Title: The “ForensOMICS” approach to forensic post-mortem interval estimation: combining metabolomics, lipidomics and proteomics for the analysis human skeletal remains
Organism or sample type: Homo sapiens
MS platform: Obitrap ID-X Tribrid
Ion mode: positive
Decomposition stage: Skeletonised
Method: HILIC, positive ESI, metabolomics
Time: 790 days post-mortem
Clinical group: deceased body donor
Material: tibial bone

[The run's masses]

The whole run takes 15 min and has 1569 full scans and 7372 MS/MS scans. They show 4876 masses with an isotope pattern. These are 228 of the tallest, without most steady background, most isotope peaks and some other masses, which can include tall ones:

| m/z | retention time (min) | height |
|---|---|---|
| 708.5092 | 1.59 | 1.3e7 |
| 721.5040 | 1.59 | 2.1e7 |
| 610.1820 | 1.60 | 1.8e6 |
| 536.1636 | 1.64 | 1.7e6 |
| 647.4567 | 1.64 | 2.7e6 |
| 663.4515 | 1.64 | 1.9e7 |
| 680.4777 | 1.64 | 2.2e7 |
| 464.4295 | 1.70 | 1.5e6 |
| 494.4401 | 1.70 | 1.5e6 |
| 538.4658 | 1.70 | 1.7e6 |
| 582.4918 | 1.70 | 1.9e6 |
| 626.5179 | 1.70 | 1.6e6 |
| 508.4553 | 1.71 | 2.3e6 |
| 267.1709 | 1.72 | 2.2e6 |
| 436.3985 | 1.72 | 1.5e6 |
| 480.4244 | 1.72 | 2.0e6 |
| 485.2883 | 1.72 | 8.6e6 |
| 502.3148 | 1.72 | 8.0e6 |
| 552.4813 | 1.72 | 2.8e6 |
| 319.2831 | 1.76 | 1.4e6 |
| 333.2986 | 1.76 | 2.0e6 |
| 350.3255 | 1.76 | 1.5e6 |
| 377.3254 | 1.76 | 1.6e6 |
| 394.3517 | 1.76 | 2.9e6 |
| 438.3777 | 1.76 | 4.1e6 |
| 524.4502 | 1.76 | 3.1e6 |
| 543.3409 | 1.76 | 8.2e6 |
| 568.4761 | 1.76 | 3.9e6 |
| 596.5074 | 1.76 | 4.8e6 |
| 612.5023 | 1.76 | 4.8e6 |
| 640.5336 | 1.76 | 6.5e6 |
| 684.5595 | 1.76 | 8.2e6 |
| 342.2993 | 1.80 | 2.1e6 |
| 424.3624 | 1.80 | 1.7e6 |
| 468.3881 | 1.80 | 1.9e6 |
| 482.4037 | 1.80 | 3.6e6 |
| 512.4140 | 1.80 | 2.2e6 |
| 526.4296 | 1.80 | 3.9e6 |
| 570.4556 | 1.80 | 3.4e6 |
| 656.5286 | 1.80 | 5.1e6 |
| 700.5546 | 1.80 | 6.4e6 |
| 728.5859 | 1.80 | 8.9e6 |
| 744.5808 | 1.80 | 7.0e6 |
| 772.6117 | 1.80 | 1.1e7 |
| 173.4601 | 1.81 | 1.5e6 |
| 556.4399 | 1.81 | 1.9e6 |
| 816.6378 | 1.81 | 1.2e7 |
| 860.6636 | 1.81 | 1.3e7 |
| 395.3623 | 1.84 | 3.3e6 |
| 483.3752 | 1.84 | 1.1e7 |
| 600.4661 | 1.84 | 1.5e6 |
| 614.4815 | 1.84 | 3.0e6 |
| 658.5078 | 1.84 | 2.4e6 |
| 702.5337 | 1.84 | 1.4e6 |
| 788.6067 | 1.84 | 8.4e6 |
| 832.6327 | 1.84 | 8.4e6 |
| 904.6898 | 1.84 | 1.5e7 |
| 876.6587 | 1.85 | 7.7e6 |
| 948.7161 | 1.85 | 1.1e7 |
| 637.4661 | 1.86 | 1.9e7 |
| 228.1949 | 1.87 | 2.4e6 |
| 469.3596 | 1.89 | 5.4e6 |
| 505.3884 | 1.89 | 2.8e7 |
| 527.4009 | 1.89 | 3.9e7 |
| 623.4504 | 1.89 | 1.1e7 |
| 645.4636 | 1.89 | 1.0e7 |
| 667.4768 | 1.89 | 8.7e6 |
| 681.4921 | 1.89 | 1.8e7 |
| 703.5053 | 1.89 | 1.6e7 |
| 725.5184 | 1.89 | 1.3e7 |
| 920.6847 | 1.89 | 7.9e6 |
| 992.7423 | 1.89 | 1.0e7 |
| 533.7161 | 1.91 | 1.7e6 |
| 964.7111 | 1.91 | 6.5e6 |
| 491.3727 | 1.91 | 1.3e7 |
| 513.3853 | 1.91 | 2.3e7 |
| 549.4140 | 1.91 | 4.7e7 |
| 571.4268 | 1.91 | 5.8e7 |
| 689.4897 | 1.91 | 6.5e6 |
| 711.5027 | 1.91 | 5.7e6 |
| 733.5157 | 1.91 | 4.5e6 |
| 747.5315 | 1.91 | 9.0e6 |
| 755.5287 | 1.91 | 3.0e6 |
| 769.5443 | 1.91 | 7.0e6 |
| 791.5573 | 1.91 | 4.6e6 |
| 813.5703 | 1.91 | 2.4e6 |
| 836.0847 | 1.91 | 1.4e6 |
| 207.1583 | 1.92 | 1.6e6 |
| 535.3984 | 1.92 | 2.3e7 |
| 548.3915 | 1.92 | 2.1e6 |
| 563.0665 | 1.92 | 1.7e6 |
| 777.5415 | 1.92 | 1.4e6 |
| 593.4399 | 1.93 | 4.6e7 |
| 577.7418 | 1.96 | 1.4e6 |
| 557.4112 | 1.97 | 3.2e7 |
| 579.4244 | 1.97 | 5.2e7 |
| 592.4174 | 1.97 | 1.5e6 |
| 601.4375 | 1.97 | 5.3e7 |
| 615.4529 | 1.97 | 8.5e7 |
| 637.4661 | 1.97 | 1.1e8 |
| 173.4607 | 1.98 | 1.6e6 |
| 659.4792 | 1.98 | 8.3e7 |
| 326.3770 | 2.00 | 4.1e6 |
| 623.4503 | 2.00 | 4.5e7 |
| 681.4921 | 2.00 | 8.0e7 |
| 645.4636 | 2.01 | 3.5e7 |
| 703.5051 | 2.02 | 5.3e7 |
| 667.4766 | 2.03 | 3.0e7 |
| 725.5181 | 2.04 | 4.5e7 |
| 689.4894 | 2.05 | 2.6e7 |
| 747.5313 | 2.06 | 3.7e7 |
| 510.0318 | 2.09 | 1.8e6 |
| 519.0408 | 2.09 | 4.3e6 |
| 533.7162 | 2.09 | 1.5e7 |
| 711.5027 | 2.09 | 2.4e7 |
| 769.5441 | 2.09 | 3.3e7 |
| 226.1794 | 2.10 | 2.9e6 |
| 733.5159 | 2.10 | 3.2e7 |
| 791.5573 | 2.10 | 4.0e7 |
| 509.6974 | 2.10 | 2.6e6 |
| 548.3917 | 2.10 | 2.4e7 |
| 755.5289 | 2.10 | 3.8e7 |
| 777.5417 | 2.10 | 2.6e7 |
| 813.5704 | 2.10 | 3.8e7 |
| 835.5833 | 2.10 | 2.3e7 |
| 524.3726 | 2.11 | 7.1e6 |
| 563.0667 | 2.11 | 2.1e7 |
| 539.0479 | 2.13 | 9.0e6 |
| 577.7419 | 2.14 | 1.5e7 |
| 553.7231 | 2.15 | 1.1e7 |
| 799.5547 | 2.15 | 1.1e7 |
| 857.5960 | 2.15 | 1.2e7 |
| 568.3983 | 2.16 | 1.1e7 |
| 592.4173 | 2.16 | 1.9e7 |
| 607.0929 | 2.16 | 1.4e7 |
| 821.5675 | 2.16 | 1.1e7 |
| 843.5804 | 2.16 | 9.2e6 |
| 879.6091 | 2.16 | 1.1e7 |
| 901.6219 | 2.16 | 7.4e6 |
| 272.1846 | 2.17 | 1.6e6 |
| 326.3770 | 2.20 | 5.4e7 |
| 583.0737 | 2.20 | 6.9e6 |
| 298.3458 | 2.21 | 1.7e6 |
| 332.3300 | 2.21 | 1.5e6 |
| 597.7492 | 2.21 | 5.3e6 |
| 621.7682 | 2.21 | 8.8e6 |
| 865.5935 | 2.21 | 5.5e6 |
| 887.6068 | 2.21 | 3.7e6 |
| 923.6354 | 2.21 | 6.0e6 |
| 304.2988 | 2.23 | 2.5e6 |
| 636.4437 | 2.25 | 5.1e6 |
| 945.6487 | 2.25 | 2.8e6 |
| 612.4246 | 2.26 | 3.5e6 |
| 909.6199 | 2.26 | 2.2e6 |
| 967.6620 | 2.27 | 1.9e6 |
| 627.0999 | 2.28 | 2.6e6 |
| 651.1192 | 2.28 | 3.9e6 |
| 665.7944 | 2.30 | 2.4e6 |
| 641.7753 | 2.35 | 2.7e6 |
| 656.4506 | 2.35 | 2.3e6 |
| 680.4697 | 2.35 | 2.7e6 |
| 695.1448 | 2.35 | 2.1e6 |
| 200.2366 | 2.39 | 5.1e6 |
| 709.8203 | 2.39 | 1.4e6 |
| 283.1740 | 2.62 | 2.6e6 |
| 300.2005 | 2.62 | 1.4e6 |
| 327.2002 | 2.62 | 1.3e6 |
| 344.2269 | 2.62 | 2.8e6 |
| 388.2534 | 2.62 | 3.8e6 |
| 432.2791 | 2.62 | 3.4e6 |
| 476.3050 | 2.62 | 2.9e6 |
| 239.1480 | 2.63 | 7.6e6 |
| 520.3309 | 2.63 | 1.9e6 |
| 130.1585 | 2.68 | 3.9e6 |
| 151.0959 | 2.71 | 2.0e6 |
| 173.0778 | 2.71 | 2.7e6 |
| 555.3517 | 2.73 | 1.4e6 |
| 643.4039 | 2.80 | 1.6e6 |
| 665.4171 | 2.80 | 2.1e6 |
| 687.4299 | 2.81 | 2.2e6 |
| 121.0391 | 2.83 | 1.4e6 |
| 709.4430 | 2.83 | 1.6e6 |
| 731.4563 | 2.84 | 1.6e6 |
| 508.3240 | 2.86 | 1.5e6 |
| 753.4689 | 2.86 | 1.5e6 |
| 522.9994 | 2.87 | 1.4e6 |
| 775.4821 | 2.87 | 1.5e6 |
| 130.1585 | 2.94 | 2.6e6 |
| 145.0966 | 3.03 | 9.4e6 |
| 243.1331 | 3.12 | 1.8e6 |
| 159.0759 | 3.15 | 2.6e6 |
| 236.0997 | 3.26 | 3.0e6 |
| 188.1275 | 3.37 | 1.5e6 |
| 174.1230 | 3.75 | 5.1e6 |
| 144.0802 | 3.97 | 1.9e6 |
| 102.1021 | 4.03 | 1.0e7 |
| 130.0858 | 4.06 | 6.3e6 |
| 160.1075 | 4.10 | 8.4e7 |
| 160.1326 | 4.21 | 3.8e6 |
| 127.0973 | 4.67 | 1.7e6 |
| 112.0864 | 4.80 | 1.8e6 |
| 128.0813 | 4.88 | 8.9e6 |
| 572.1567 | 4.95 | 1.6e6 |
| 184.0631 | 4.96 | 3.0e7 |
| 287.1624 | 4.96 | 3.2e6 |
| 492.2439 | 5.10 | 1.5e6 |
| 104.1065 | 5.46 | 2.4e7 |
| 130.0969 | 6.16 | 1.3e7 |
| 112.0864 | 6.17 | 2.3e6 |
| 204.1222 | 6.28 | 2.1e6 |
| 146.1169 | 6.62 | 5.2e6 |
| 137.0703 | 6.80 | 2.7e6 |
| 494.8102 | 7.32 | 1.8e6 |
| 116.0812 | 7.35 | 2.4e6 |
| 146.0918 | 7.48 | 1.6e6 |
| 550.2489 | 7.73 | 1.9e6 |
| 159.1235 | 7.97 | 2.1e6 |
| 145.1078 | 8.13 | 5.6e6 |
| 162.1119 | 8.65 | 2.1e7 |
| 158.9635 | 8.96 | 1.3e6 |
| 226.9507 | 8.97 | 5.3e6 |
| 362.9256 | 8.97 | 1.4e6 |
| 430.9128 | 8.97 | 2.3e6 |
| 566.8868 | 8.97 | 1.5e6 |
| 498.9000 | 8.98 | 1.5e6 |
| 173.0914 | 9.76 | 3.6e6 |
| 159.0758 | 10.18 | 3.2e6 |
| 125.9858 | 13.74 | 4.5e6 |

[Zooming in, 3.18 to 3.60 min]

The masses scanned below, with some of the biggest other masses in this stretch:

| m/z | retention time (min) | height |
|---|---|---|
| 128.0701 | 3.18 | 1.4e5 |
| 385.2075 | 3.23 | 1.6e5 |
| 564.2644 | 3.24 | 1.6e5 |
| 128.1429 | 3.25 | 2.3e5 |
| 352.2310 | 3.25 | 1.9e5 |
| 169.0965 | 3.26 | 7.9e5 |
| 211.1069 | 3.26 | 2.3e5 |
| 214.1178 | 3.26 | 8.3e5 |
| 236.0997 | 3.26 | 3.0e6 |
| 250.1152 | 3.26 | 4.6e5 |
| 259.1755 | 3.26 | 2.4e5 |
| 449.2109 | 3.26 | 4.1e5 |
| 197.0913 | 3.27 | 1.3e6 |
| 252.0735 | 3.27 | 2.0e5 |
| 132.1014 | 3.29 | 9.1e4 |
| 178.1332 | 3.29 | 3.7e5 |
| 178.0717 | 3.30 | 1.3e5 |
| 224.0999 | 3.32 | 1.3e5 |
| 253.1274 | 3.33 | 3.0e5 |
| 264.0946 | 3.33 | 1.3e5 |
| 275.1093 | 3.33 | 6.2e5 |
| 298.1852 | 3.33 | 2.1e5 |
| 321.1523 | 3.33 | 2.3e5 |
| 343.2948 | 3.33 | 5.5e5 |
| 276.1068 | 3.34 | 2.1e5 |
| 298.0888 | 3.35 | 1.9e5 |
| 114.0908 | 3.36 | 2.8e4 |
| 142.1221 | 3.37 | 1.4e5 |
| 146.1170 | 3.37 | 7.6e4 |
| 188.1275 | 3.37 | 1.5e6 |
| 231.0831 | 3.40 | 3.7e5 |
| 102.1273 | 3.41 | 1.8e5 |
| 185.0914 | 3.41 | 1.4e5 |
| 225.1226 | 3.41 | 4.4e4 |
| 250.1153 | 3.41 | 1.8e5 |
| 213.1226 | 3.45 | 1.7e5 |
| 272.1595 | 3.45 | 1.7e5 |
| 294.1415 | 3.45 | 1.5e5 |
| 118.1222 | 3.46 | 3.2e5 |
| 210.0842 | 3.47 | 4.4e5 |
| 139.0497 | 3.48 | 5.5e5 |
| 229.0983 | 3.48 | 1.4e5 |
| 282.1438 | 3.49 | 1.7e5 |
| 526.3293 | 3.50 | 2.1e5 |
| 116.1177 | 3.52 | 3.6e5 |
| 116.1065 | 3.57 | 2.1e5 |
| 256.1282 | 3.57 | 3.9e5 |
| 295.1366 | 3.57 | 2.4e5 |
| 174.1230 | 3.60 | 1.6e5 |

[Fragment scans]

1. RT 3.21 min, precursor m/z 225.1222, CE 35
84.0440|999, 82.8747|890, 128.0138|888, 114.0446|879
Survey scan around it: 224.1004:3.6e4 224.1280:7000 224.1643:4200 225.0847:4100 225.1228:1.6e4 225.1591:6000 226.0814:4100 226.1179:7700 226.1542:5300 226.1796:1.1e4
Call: Likely formula C11H16N2O3 ([M+H]+, ion C11H17N2O3+).

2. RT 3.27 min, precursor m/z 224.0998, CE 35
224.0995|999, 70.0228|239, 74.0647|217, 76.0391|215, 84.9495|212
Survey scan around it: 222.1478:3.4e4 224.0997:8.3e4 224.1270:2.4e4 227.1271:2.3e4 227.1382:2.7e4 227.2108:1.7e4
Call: Ion formula probably C8H15N3NaO3+. This ion alone may not settle the call.

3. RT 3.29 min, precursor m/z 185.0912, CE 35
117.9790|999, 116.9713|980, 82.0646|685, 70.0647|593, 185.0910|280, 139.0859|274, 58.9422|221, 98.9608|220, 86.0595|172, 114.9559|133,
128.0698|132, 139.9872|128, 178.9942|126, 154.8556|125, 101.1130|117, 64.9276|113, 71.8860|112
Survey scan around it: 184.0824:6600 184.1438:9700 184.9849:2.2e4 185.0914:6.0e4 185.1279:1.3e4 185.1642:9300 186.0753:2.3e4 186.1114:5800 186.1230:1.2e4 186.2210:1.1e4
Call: Ion formula probably C8H13N2O3+. Some main peaks are unassigned, so the spectrum may be mixed.

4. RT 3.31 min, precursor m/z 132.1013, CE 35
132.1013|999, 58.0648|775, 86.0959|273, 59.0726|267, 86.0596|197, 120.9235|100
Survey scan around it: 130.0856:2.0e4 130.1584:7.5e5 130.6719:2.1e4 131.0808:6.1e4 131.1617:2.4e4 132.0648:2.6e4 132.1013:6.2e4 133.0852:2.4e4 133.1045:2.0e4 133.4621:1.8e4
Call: Neutral losses: CH2O2 to 86.0959, C2H6O to 86.0596. Formula: undetermined. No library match.

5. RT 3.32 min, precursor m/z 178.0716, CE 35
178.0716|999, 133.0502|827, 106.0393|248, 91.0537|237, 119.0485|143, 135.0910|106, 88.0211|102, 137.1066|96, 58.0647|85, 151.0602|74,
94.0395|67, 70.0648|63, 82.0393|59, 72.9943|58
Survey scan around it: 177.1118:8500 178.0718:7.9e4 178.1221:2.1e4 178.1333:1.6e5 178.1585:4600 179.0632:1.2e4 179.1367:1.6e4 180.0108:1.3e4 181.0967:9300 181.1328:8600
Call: Likely formula C7H7N5O ([M+H]+, ion C7H8N5O+). The spectrum may be mixed.
Assigned peaks: 82.0393: C3H4N3+; 94.0395: C4H4N3+; 106.0393: C5H4N3+; 133.0502: C6H5N4+; 151.0602: C6H7N4O+; 178.0716: precursor
Possible structures for C7H7N5O [M+H]+ (probability): 2-Amino-4-hydroxypteridine, Cc1cnc2[nH]c(=N)nc(O)c2n1 (0.10); 2-(methylamino)-1H-pteridin-4-one, CNc1nc(=O)c2nccnc2[nH]1 (0.05); none of these (0.85)

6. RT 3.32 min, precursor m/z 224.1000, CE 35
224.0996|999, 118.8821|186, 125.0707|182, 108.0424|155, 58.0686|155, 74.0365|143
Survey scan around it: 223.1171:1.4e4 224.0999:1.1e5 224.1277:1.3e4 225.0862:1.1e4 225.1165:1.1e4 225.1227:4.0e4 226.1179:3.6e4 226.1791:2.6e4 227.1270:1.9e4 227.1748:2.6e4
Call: Ion formula probably C8H15N3NaO3+. This ion alone may not settle the call.
Assigned peaks: 108.0424: C4H7NNaO+; 125.0707: C6H9N2O+; 224.0996: precursor

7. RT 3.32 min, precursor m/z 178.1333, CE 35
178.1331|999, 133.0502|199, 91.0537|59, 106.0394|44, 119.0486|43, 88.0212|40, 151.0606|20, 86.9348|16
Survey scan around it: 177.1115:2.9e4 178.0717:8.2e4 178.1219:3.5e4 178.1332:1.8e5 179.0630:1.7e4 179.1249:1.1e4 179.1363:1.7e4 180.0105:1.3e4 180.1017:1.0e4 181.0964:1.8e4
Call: Ion formula probably C10H16N3+. This scan alone may not settle the call.

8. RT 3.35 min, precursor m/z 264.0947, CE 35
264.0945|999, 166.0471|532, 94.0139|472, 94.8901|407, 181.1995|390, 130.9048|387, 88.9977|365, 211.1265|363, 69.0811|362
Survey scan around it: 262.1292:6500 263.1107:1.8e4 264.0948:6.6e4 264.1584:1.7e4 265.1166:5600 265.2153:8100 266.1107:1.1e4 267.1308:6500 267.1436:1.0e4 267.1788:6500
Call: Ion formula probably C10H15N3NaO4+. This ion alone may not settle the call.

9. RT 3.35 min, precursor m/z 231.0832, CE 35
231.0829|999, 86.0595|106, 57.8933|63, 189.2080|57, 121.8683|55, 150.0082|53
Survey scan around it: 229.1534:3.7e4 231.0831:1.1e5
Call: Composition C8H16NaO6+; not identified further. This ion alone may not settle the call.

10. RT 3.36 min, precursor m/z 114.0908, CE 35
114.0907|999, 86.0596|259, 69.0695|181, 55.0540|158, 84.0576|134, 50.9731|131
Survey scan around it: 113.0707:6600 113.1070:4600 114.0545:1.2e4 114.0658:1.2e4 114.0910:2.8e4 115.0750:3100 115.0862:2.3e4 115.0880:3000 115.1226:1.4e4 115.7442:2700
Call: Likely formula C6H11NO ([M+H]+, ion C6H12NO+).
Assigned peaks: 55.0540: C4H7+; 69.0695: C5H9+; 86.0596: C4H8NO+; 114.0907: precursor
Possible structures for C6H11NO [M+H]+ (probability): Caprolactam, OC1=NCCCCC1 (0.37); 3-methylpent-3-enamide, CC=C(C)CC(N)=O (0.07); Cyclohexanone oxime, ON=C1CCCCC1 (0.06); none of these (0.50)

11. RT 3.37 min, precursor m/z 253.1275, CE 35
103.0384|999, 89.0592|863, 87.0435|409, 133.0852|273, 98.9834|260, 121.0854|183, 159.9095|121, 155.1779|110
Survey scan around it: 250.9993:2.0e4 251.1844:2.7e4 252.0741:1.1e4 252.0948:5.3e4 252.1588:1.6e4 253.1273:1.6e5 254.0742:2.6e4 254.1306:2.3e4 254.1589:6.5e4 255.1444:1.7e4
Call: Likely formula C10H20O7 ([M+H]+, ion C10H21O7+).
Assigned peaks: 87.0435: C4H7O2+; 89.0592: C4H9O2+; 103.0384: C4H7O3+; 121.0854: C5H13O3+; 133.0852: C6H13O3+
Possible structures for C10H20O7 [M+H]+ (probability): O=C(CO)OCCOCCOCCOCCO (0.16); none of these (0.84)

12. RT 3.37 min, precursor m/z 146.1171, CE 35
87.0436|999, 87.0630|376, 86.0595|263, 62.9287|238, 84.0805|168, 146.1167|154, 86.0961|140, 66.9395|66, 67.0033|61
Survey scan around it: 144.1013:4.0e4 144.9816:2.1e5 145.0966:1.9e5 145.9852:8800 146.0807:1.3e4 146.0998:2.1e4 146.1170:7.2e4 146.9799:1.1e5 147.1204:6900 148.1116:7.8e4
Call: Ion formula probably C7H16NO2+.
Assigned peaks: 84.0805: C5H10N+; 86.0595: C4H8NO+; 86.0961: C5H12N+; 87.0436: C4H7O2+; 146.1167: precursor

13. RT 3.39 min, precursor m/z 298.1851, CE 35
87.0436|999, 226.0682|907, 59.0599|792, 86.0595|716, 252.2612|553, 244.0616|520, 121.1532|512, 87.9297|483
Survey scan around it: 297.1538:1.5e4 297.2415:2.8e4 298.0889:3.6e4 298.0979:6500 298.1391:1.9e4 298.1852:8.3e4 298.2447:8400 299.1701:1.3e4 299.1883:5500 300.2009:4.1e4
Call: Composition C12H28NO7+; not identified further. This scan alone may not settle the call.

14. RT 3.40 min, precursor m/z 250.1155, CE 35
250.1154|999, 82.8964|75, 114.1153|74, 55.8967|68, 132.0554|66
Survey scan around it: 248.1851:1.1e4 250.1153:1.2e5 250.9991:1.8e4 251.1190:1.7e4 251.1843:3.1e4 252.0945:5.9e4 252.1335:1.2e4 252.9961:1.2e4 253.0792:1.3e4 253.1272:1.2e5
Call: Composition C10H17N3NaO3+; not identified further. This ion alone may not settle the call.

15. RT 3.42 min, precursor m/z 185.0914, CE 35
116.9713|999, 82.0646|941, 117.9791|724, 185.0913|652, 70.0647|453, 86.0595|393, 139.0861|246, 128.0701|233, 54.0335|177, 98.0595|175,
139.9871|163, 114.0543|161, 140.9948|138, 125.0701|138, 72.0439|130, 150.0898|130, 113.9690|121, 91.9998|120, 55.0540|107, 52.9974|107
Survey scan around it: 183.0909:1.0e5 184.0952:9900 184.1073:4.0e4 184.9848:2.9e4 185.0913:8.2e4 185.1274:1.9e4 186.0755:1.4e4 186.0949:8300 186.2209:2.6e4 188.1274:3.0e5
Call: Ion formula probably C8H13N2O3+.
Assigned peaks: 54.0335: C3H4N+; 55.0540: C4H7+; 70.0647: C4H8N+; 72.0439: C3H6NO+; 82.0646: C5H8N+; 86.0595: C4H8NO+; 91.9998: C4N2O+•; 98.0595: C5H8NO+; 114.0543: C5H8NO2+; 125.0701: C6H9N2O+; 128.0701: C6H10NO2+; 139.0861: C7H11N2O+; 185.0913: precursor
Possible structures for C8H12N2O3 [M+H]+ (probability): 1-(2-cyanoethyl)-1-oxidopyrrolidin-1-ium-2-carboxylic acid, N#CCC[N+]1([O-])CCCC1C(=O)O (0.08); CN1CC(=O)N2CC(O)CC2C1=O (0.06); none of these (0.86)

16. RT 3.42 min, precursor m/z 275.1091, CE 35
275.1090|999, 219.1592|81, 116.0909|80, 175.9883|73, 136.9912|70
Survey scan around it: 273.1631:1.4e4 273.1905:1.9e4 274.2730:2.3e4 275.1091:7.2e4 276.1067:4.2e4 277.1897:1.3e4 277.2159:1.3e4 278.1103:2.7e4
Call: Comes out with scan 11, and the two masses fit one molecule, C10H20O7, as [M+H]+ there and [M+Na]+ here. That would make the ion C10H20NaO7+.

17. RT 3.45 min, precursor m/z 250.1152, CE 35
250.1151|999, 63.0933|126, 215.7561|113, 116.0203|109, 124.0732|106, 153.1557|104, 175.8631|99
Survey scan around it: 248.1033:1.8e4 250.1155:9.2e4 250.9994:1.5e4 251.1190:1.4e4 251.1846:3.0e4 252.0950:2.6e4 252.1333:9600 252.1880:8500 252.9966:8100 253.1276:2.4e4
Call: Composition C10H17N3NaO3+; not identified further. This ion alone may not settle the call.

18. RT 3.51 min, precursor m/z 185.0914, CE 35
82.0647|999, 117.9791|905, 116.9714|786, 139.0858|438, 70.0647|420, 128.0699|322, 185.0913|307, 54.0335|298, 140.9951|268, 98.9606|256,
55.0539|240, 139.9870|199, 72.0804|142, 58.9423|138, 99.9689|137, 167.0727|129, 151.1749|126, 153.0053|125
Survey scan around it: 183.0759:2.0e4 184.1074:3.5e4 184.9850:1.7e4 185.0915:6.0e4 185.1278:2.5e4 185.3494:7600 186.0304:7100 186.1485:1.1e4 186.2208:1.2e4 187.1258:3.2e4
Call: Ion formula probably C8H13N2O3+.

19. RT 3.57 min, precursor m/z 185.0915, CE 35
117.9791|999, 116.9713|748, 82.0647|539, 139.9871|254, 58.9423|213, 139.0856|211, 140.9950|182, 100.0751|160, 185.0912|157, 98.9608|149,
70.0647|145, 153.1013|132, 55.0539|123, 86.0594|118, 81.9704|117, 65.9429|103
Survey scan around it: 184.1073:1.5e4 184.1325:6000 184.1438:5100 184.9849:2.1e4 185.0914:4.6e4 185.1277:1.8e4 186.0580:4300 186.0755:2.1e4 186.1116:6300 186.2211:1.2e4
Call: Ion formula probably C8H13N2O3+. Some main peaks are unassigned, so the spectrum may be mixed.

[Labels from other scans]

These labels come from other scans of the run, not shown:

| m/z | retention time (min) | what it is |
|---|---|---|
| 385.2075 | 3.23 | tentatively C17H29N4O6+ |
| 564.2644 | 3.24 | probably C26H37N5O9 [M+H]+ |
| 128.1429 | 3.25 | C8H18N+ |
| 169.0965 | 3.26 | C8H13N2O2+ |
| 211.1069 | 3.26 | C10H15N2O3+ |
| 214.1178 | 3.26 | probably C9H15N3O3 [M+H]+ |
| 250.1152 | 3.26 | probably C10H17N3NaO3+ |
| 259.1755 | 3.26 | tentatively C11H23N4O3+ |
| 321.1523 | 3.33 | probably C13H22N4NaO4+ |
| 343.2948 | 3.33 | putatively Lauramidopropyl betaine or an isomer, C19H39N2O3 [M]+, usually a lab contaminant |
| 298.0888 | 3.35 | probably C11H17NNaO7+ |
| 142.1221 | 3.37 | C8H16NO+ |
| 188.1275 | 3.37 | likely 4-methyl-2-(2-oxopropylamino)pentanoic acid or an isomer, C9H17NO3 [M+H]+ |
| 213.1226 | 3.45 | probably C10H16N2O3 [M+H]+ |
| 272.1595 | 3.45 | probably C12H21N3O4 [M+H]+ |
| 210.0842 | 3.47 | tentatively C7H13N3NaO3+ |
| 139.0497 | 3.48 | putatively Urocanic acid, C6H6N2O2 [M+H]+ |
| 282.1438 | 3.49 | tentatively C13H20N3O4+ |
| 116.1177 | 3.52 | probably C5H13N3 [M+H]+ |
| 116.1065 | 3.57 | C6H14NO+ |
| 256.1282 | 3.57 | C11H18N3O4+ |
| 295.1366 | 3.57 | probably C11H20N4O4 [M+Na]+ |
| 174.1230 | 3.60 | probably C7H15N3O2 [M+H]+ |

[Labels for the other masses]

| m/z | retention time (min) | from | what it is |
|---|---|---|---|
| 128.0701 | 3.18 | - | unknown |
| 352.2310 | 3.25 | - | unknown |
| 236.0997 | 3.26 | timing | probably [M+Na]+ of the molecule that gives 214.1178 (C9H15N3O3) |
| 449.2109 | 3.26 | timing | probably [2M+Na]+ of the molecule that gives 214.1178 (C9H15N3O3) |
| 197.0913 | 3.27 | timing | probably [M+H-NH3]+ of the molecule that gives 214.1178 (C9H15N3O3) |
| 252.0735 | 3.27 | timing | probably [M+K]+ of the molecule that gives 214.1178 (C9H15N3O3) |
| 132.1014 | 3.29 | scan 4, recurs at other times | unknown (perhaps background, or a peak's tail) |
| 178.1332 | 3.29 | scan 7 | tentatively C10H16N3+ |
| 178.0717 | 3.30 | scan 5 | probably C7H7N5O [M+H]+ (the spectrum may be mixed) |
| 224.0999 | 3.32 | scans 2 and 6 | tentatively C8H15N3NaO3+ |
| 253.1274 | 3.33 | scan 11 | probably C10H20O7 [M+H]+ |
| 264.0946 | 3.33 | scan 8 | tentatively C10H15N3NaO4+ |
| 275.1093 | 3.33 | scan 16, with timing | probably [M+Na]+ of the molecule that gives 253.1274 (C10H20O7) |
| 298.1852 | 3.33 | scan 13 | probably C12H28NO7+ |
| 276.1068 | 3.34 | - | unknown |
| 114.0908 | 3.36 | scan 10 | probably C6H11NO [M+H]+ |
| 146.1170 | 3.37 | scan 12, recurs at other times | tentatively C7H16NO2+ (perhaps background, or a peak's tail) |
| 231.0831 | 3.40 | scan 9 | probably C8H16NaO6+ |
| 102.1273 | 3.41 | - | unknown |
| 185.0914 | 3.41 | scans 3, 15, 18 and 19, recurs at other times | tentatively C8H13N2O3+ (the spectrum may be mixed) (perhaps background, or a peak's tail) |
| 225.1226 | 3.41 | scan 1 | probably C11H16N2O3 [M+H]+ |
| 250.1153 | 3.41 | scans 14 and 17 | probably C10H17N3NaO3+ |
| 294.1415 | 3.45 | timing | probably [M+Na]+ of the molecule that gives 272.1595 (C12H21N3O4) |
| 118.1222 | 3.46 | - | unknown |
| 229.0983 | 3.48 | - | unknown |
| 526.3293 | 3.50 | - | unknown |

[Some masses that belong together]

- At 3.26 min, 5 masses probably come from one molecule, C9H15N3O3: 214.1178 [M+H]+, 236.0997 [M+Na]+, 252.0735 [M+K]+, 449.2109 [2M+Na]+ and 197.0913 [M+H-NH3]+.
- At 3.33 min, 2 masses probably come from one molecule, C10H20O7: 253.1274 [M+H]+ and 275.1093 [M+Na]+.
- At 3.45 min, 2 masses probably come from one molecule, C12H21N3O4: 272.1595 [M+H]+ and 294.1415 [M+Na]+.